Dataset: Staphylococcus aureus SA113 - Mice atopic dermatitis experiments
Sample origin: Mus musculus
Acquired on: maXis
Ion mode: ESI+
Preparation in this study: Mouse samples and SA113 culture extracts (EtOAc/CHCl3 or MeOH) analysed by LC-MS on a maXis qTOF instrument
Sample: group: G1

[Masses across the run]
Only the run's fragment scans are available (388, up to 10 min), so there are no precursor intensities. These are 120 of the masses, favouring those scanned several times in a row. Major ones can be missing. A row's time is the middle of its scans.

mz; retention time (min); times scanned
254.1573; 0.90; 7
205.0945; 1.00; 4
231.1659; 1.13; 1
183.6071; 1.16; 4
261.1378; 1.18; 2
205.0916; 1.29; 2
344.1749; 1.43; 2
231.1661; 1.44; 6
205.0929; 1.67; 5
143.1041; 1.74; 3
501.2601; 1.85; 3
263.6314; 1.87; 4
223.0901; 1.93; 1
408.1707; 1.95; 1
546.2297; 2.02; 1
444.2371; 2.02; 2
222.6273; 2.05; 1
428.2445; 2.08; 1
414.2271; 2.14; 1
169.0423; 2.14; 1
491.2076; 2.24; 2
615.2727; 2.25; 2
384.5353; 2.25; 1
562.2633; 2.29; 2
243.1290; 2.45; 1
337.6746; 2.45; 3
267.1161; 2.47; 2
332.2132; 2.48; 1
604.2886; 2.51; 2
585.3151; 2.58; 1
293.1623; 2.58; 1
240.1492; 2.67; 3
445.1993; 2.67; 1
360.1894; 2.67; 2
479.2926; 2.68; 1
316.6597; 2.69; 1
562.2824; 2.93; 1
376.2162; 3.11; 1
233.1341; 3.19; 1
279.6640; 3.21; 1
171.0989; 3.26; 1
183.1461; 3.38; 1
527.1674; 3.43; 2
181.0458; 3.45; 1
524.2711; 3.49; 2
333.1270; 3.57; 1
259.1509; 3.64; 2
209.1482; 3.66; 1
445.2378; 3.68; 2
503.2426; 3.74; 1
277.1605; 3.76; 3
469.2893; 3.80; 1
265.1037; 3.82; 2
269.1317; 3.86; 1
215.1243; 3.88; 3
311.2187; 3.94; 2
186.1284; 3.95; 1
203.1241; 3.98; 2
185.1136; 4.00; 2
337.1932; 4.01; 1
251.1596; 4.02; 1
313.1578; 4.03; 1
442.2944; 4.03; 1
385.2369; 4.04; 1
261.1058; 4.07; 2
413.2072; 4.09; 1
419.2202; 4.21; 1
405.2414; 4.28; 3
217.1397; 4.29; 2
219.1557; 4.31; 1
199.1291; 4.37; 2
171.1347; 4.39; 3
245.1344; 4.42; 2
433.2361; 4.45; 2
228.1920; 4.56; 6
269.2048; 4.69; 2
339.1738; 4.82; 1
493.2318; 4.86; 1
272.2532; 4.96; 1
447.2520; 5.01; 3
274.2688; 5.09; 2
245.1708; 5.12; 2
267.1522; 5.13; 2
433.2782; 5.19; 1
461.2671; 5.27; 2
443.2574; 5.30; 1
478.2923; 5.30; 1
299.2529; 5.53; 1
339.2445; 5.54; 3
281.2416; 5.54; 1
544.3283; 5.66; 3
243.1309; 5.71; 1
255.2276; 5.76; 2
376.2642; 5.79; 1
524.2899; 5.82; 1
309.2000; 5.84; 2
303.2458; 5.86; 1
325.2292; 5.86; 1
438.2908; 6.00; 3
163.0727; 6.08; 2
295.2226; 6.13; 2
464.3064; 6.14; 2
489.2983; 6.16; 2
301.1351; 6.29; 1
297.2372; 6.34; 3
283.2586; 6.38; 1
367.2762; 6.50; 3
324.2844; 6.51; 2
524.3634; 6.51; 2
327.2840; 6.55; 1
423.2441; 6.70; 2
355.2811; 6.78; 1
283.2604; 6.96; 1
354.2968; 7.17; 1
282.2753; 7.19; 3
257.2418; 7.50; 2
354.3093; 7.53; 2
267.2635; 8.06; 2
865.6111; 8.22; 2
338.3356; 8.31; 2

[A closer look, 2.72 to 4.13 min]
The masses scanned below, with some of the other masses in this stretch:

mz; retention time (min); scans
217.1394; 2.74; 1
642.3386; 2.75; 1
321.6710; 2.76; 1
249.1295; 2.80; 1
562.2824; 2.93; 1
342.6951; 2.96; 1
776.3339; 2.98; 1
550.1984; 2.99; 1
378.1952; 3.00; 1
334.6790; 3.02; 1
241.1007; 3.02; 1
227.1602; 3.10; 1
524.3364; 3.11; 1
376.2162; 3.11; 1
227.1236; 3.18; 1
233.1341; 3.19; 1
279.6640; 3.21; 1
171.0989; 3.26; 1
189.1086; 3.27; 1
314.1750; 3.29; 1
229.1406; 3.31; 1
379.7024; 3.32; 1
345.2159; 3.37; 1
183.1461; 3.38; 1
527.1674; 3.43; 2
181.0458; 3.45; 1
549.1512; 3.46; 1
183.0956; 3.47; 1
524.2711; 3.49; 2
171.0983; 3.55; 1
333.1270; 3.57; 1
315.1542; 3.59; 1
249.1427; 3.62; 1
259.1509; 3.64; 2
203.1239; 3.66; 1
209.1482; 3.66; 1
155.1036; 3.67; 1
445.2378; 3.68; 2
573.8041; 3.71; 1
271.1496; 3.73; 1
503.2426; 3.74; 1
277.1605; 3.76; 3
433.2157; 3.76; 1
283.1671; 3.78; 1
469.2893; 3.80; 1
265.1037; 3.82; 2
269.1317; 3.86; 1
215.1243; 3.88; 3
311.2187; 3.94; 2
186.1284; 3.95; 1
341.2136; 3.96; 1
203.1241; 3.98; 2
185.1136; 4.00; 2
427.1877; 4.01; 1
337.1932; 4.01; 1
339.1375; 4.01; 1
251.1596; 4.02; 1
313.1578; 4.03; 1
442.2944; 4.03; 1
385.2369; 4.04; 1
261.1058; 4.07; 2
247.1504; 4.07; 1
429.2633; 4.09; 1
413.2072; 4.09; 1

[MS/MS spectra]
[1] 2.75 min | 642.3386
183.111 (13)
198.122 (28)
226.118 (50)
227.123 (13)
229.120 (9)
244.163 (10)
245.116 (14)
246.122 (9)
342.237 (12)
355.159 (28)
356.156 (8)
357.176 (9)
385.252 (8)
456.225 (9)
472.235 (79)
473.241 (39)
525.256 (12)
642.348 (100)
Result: Ion C28H48N7O10+, likely [M+H]+ of C28H47N7O10; structure open. This scan alone may not settle the call.
Annotated peaks: 183.111 = C4H15N4O4+; 226.118 = C10H16N3O3+; 525.256 = C24H37N4O9+; 642.348 = C28H48N7O10+ precursor

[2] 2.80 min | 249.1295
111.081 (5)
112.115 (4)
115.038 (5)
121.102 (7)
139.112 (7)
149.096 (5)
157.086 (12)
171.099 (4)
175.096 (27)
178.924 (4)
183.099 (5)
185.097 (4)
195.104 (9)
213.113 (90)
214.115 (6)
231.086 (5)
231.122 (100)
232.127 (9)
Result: Losses from the precursor: H2O to 231.122. Tentative formulas, best first: C11H21O6+ 0.71. The first would be C11H20O6 as [M+H]+. Under C11H21O6+: peaks explained: 231.122 C11H19O5+, 213.113 C11H17O4+, 175.096 C8H15O4+, 157.086 C8H13O3+, 149.096 C10H13O+, 139.112 C9H15O+, 121.102 C9H13+, 115.038 C5H7O3+, 111.081 C7H11O+.

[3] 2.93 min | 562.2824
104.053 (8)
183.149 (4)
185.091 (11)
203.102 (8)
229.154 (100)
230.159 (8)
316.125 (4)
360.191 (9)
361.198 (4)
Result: Ion C24H44N5O8S+, likely [M+H]+ of C24H43N5O8S; structure open.
Annotated peaks: 104.053 = C4H10NS+; 203.102 = C8H15N2O4+; 229.154 = C11H21N2O3+

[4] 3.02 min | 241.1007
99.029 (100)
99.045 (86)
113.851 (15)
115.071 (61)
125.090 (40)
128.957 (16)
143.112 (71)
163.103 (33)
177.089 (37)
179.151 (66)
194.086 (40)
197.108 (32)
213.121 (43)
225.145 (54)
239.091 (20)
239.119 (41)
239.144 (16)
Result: The ion is C10H18NaO5+. Another ion of the same compound would help confirm this.

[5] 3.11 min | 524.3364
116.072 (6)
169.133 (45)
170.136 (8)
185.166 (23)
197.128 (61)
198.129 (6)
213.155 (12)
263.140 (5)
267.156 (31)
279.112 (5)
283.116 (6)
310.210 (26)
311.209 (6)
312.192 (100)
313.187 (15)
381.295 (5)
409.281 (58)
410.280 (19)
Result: Tentatively CC(C)CC(NC(=O)C(N)C(C)C)C(=O)N1CCCC1C(=O)NC(C(=O)N1CCCC1C(=O)O)C(C)C or a related isomer (C26H45N5O6, [M+H]+). Class: Polypeptides.
Annotated peaks: 116.072 = C5H10NO2+; 169.133 = C9H17N2O+; 185.166 = C10H21N2O+; 197.128 = C10H17N2O2+; 198.129 = C14H16N+; 263.140 = C14H19N2O3+; 267.156 = C10H23N2O6+; 283.116 = C14H19O6+; 311.209 = C15H27N4O3+; 313.187 = C14H25N4O4+; 409.281 = C21H37N4O4+
Possible structures for C26H45N5O6 [M+H]+ (probability): CC(C)CC(NC(=O)C(N)C(C)C)C(=O)N1CCCC1C(=O)NC(C(=O)N1CCCC1C(=O)O)C(C)C: 45%; CCC(C)C(NC(=O)C(N)C(C)C)C(=O)N1CCCC1C(=O)NC(C(=O)N1CCCC1C(=O)O)C(C)C (in silico): 5%; something else: 50%

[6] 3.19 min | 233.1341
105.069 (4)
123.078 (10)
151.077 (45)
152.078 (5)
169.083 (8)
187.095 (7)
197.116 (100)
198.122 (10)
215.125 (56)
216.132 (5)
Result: Losses from the precursor: H2O to 215.125, 2 H2O to 197.116.

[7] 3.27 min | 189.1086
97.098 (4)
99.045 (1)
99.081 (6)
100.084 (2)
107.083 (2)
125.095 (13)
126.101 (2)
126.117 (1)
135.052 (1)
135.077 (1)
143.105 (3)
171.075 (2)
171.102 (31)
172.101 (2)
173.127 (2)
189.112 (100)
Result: Losses from the precursor: CH2O2 to 143.105, CH2O2 + H2O to 125.095.

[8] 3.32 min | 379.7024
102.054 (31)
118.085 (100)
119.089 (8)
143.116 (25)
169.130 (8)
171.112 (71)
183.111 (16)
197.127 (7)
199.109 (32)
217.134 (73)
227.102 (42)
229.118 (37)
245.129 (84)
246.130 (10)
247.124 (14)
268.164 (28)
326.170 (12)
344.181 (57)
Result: Small ions: 118.085 C5H12NO2+, 102.054 C4H8NO2+.

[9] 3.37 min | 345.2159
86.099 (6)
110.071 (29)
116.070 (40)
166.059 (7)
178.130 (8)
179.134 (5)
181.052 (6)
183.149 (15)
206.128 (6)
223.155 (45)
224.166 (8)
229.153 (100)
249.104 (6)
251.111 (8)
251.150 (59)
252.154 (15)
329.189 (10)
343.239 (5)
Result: Small ions: 116.070 C5H10NO2+. Tentative formulas, best first: C20H29N2O3+ 0.29.

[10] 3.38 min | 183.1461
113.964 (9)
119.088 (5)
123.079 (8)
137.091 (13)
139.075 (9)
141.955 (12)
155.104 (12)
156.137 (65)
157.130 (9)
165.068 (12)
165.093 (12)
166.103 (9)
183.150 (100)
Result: The ion is C10H19N2O+. This scan alone may not settle the call.

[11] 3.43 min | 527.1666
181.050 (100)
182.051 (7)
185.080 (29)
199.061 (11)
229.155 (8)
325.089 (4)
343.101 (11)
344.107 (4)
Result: Tentatively COc1cc(C(=O)OCC2OC(Oc3cc(OC)c(OC)c(OC)c3)C(O)C(O)C2O)cc(OC)c1O or a related isomer (C24H30O13, [M+H]+). Class: Tannins.
Annotated peaks: 181.050 = C9H9O4+; 185.080 = C9H13O4+; 199.061 = C9H11O5+; 343.101 = C15H19O9+
Possible structures for C24H30O13 [M+H]+ (probability): COc1cc(C(=O)OCC2OC(Oc3cc(OC)c(OC)c(OC)c3)C(O)C(O)C2O)cc(OC)c1O: 12%; COc1cc(OC)c(OC2OC(COC(=O)c3cc(OC)c(O)c(OC)c3)C(O)C(O)C2O)c(OC)c1 (in silico): 4%; something else: 84%

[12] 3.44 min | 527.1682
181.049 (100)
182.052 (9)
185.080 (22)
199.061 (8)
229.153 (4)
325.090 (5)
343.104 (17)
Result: Tentatively COc1cc(C(=O)OCC2OC(Oc3cc(OC)c(OC)c(OC)c3)C(O)C(O)C2O)cc(OC)c1O or a related isomer (C24H30O13, [M+H]+).
Annotated peaks: 181.049 = C9H9O4+; 185.080 = C9H13O4+; 199.061 = C9H11O5+; 325.090 = C15H17O8+; 343.104 = C15H19O9+
Possible structures for C24H30O13 [M+H]+ (probability): COc1cc(C(=O)OCC2OC(Oc3cc(OC)c(OC)c(OC)c3)C(O)C(O)C2O)cc(OC)c1O: 12%; COc1cc(OC)c(OC2OC(COC(=O)c3cc(OC)c(O)c(OC)c3)C(O)C(O)C2O)c(OC)c1 (in silico): 4%; something else: 84%

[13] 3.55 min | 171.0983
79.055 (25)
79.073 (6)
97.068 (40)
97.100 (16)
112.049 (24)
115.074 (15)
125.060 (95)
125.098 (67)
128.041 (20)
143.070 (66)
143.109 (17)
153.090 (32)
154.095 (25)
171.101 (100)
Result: Losses from the precursor: H2O to 153.090, C2H2O3 to 97.100.

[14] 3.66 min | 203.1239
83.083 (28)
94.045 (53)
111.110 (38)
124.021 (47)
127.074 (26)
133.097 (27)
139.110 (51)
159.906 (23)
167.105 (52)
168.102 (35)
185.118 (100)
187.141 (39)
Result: Losses from the precursor: 2 H2O to 167.105, CH2O2 + H2O to 139.110.

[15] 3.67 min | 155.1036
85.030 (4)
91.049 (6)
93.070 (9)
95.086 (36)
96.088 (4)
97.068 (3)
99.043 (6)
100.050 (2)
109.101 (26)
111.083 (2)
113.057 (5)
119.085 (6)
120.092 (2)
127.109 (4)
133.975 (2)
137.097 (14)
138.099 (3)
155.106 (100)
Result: Losses from the precursor: C3H6 to 113.057, CH2O2 to 109.101, C4H8 to 99.043.

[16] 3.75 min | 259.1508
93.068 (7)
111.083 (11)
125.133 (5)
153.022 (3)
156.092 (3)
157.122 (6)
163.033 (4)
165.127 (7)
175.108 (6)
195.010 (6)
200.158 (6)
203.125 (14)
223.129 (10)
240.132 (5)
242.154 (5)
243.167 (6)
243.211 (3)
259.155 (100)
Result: No confident match or formula.

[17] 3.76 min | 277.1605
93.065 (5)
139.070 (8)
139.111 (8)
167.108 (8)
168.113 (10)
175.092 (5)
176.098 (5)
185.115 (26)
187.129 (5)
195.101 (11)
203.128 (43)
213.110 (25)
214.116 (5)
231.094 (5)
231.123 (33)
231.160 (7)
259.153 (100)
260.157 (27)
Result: Losses from the precursor: H2O to 259.153, C2H6O to 231.123. Tentative formulas, best first: C13H25O6+ 0.83. The first would be C13H24O6 as [M+H]+. Under C13H25O6+: assigned product ions: 259.153 C13H23O5+, 231.160 C12H23O4+, 231.123 C11H19O5+, 203.128 C10H19O4+, 195.101 C11H15O3+, 167.108 C10H15O2+, 139.111 C9H15O+.

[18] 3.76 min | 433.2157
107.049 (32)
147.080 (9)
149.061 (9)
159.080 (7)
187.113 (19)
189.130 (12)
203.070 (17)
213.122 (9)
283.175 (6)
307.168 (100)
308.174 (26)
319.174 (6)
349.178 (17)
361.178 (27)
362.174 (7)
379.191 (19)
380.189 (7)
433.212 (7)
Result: Losses from the precursor: 3 H2O to 379.191. Tentative formulas, best first: C19H33N2O9+ 0.29.

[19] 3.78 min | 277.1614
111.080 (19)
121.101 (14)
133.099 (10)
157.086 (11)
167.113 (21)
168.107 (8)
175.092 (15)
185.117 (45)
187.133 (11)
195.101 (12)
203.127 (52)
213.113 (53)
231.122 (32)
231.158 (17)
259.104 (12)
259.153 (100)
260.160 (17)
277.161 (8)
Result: Formula C13H24O6 ([M+H]+), rings plus double bonds: 2. No structure assigned.
Annotated peaks: 111.080 = C7H11O+; 121.101 = C9H13+; 157.086 = C8H13O3+; 185.117 = C10H17O3+ (loss of C3H8O3); 187.133 = C10H19O3+ (loss of C3H6O3); 195.101 = C11H15O3+; 203.127 = C10H19O4+ (loss of C3H6O2); 213.113 = C11H17O4+; 231.122 = C11H19O5+ (loss of C2H6O); 231.158 = C12H23O4+ (loss of CH2O2); 259.153 = C13H23O5+ (loss of H2O)

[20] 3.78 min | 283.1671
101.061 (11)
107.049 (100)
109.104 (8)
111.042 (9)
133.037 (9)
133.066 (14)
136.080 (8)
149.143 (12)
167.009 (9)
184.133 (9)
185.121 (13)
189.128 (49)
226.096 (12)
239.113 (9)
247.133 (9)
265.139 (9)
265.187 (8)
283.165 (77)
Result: Tentative formulas, best first: C19H23O2+ 0.44.

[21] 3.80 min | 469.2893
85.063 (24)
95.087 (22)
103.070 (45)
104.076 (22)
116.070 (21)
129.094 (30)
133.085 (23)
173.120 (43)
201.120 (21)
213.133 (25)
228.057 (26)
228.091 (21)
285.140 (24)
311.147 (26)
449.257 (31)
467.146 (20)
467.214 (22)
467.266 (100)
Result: Small ions: 116.070 C5H10NO2+, 95.087 C7H11+.

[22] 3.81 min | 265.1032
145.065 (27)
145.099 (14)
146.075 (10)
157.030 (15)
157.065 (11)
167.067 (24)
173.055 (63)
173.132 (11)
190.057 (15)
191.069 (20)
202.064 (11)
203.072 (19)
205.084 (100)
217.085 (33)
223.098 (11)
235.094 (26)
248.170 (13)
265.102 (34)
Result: The ion is C14H17O5+. This scan alone may not settle the call.
Annotated peaks: 145.065 = C10H9O+; 157.065 = C11H9O+; 191.069 = C11H11O3+ (loss of C3H6O2); 203.072 = C12H11O3+ (loss of C2H6O2); 205.084 = C12H13O3+ (loss of C2H4O2); 217.085 = C13H13O3+ (loss of CH4O2); 223.098 = C12H15O4+ (loss of C2H2O)

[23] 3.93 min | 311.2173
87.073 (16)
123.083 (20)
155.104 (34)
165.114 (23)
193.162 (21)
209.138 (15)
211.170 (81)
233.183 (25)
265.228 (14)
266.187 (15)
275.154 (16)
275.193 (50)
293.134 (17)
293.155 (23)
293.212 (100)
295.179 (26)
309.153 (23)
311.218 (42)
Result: Ion formula probably C18H31O4+. This scan alone may not settle the call. Some main peaks are unassigned, so the spectrum may be mixed.

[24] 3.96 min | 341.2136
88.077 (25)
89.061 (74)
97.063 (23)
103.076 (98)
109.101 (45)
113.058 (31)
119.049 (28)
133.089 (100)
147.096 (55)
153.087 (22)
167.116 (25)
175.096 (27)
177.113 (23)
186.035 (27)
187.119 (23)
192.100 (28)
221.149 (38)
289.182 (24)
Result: Small ions: 89.061 C4H9O2+, 88.077 C4H10NO+.

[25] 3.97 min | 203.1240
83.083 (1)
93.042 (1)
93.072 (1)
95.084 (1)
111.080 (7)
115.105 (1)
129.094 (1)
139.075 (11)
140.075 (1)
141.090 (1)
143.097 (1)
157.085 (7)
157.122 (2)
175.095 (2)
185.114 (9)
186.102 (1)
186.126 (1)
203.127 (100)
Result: Losses from the precursor: H2O to 185.114, C2H4 to 175.095, CH2O2 to 157.122, C2H6O to 157.085.

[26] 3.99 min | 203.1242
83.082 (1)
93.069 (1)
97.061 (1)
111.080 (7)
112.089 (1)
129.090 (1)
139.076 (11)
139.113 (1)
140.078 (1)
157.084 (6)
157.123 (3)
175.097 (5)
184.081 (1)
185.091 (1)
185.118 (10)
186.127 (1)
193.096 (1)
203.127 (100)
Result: Ion C10H19O4+, likely [M+H]+ of C10H18O4; structure open.
Annotated peaks: 93.069 = C7H9+; 111.080 = C7H11O+ (loss of C3H8O3); 129.090 = C7H13O2+ (loss of C3H6O2); 139.076 = C8H11O2+; 139.113 = C9H15O+ (loss of CH2O2 + H2O); 157.123 = C9H17O2+ (loss of CH2O2); 175.097 = C8H15O4+ (loss of C2H4); 185.118 = C10H17O3+ (loss of H2O); 203.127 = C10H19O4+ precursor
Possible structures for C10H18O4 [M+H]+ (probability): 8-ethoxy-8-oxooctanoic acid, CCOC(=O)CCCCCCC(=O)O: 15%; something else: 85%

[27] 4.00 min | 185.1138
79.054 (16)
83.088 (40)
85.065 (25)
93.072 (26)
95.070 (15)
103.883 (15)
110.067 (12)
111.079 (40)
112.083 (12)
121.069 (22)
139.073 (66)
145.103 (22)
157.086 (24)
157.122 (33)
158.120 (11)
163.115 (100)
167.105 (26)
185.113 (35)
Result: Appears at about the same time as scan 26, and the two masses fit one molecule, C10H18O4, as [M+H]+ there and [M+H-H2O]+ here. So this ion is probably C10H17O3+.

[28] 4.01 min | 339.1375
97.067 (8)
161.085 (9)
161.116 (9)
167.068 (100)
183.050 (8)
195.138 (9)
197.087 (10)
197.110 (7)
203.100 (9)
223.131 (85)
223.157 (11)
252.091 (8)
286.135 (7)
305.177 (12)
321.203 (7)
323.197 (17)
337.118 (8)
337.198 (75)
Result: Small ions: 97.067 C6H9O+.

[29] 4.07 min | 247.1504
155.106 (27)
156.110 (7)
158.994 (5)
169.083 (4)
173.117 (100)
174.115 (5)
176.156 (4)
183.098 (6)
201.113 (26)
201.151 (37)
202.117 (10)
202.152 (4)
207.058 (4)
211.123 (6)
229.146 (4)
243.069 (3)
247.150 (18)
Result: Tentative formulas, best first: C12H23O5+ 0.27.

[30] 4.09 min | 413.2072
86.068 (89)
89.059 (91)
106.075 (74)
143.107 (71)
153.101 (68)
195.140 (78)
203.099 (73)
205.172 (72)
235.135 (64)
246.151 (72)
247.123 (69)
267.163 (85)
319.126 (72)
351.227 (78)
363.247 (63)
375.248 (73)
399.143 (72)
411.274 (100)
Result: Ion formula probably C19H34NaO8+. Another ion of the same compound would help confirm this.

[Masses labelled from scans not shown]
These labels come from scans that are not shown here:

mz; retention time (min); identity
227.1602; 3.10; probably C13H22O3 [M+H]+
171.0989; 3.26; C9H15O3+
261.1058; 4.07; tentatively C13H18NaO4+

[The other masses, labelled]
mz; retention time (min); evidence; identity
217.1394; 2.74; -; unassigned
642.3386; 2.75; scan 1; probably C28H47N7O10 [M+H]+
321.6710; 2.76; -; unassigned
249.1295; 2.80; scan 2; unassigned
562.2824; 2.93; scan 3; probably C24H43N5O8S [M+H]+
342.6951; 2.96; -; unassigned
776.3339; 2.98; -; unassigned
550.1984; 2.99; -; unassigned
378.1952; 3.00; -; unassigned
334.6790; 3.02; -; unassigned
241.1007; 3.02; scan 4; probably C10H18NaO5+
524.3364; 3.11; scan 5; tentatively CC(C)CC(NC(=O)C(N)C(C)C)C(=O)N1CCCC1C(=O)NC(C(=O)N1CCCC1C(=O)O)C(C)C or an isomer, C26H45N5O6 [M+H]+
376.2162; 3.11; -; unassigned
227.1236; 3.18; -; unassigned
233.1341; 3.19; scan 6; unassigned
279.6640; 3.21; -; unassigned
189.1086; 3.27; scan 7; unassigned
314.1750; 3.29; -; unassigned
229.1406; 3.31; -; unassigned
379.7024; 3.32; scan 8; unassigned
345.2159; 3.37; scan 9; unassigned
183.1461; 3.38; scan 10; probably C10H19N2O+
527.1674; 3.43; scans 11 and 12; tentatively COc1cc(C(=O)OCC2OC(Oc3cc(OC)c(OC)c(OC)c3)C(O)C(O)C2O)cc(OC)c1O or an isomer, C24H30O13 [M+H]+
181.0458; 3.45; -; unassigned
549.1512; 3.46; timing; probably [M+Na]+ of the molecule that gives 527.1674 (C24H30O13)
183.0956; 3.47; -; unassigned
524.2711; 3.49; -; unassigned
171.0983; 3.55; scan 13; unassigned
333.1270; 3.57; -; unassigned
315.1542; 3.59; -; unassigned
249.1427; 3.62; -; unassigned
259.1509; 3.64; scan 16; unassigned
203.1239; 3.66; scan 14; unassigned
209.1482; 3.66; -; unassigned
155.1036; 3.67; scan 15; unassigned
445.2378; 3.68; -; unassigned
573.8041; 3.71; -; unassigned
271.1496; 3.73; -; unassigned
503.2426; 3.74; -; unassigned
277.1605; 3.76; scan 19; probably C13H24O6 [M+H]+
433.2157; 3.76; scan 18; unassigned
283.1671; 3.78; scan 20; unassigned
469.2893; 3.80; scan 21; unassigned
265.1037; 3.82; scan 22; probably C14H17O5+
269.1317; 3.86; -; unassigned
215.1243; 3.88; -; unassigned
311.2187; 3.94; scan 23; tentatively C18H31O4+ (the spectrum may be mixed)
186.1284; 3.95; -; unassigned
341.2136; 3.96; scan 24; unassigned
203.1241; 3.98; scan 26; probably C10H18O4 [M+H]+
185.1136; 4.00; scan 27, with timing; probably [M+H-H2O]+ of the molecule that gives 203.1241 (C10H18O4)
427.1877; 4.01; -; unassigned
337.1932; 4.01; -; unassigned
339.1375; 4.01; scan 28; unassigned
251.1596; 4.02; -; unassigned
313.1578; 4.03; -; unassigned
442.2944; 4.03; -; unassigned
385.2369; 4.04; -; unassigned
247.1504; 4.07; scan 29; unassigned
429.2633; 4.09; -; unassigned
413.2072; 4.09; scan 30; tentatively C19H34NaO8+

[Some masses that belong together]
- At 3.43 min, 2 masses probably come from one molecule, tentatively COc1cc(C(=O)OCC2OC(Oc3cc(OC)c(OC)c(OC)c3)C(O)C(O)C2O)cc(OC)c1O or an isomer (C24H30O13): 527.1674 [M+H]+ and 549.1512 [M+Na]+.
- At 3.98 min, 2 masses probably come from one molecule, C10H18O4: 203.1241 [M+H]+ and 185.1136 [M+H-H2O]+.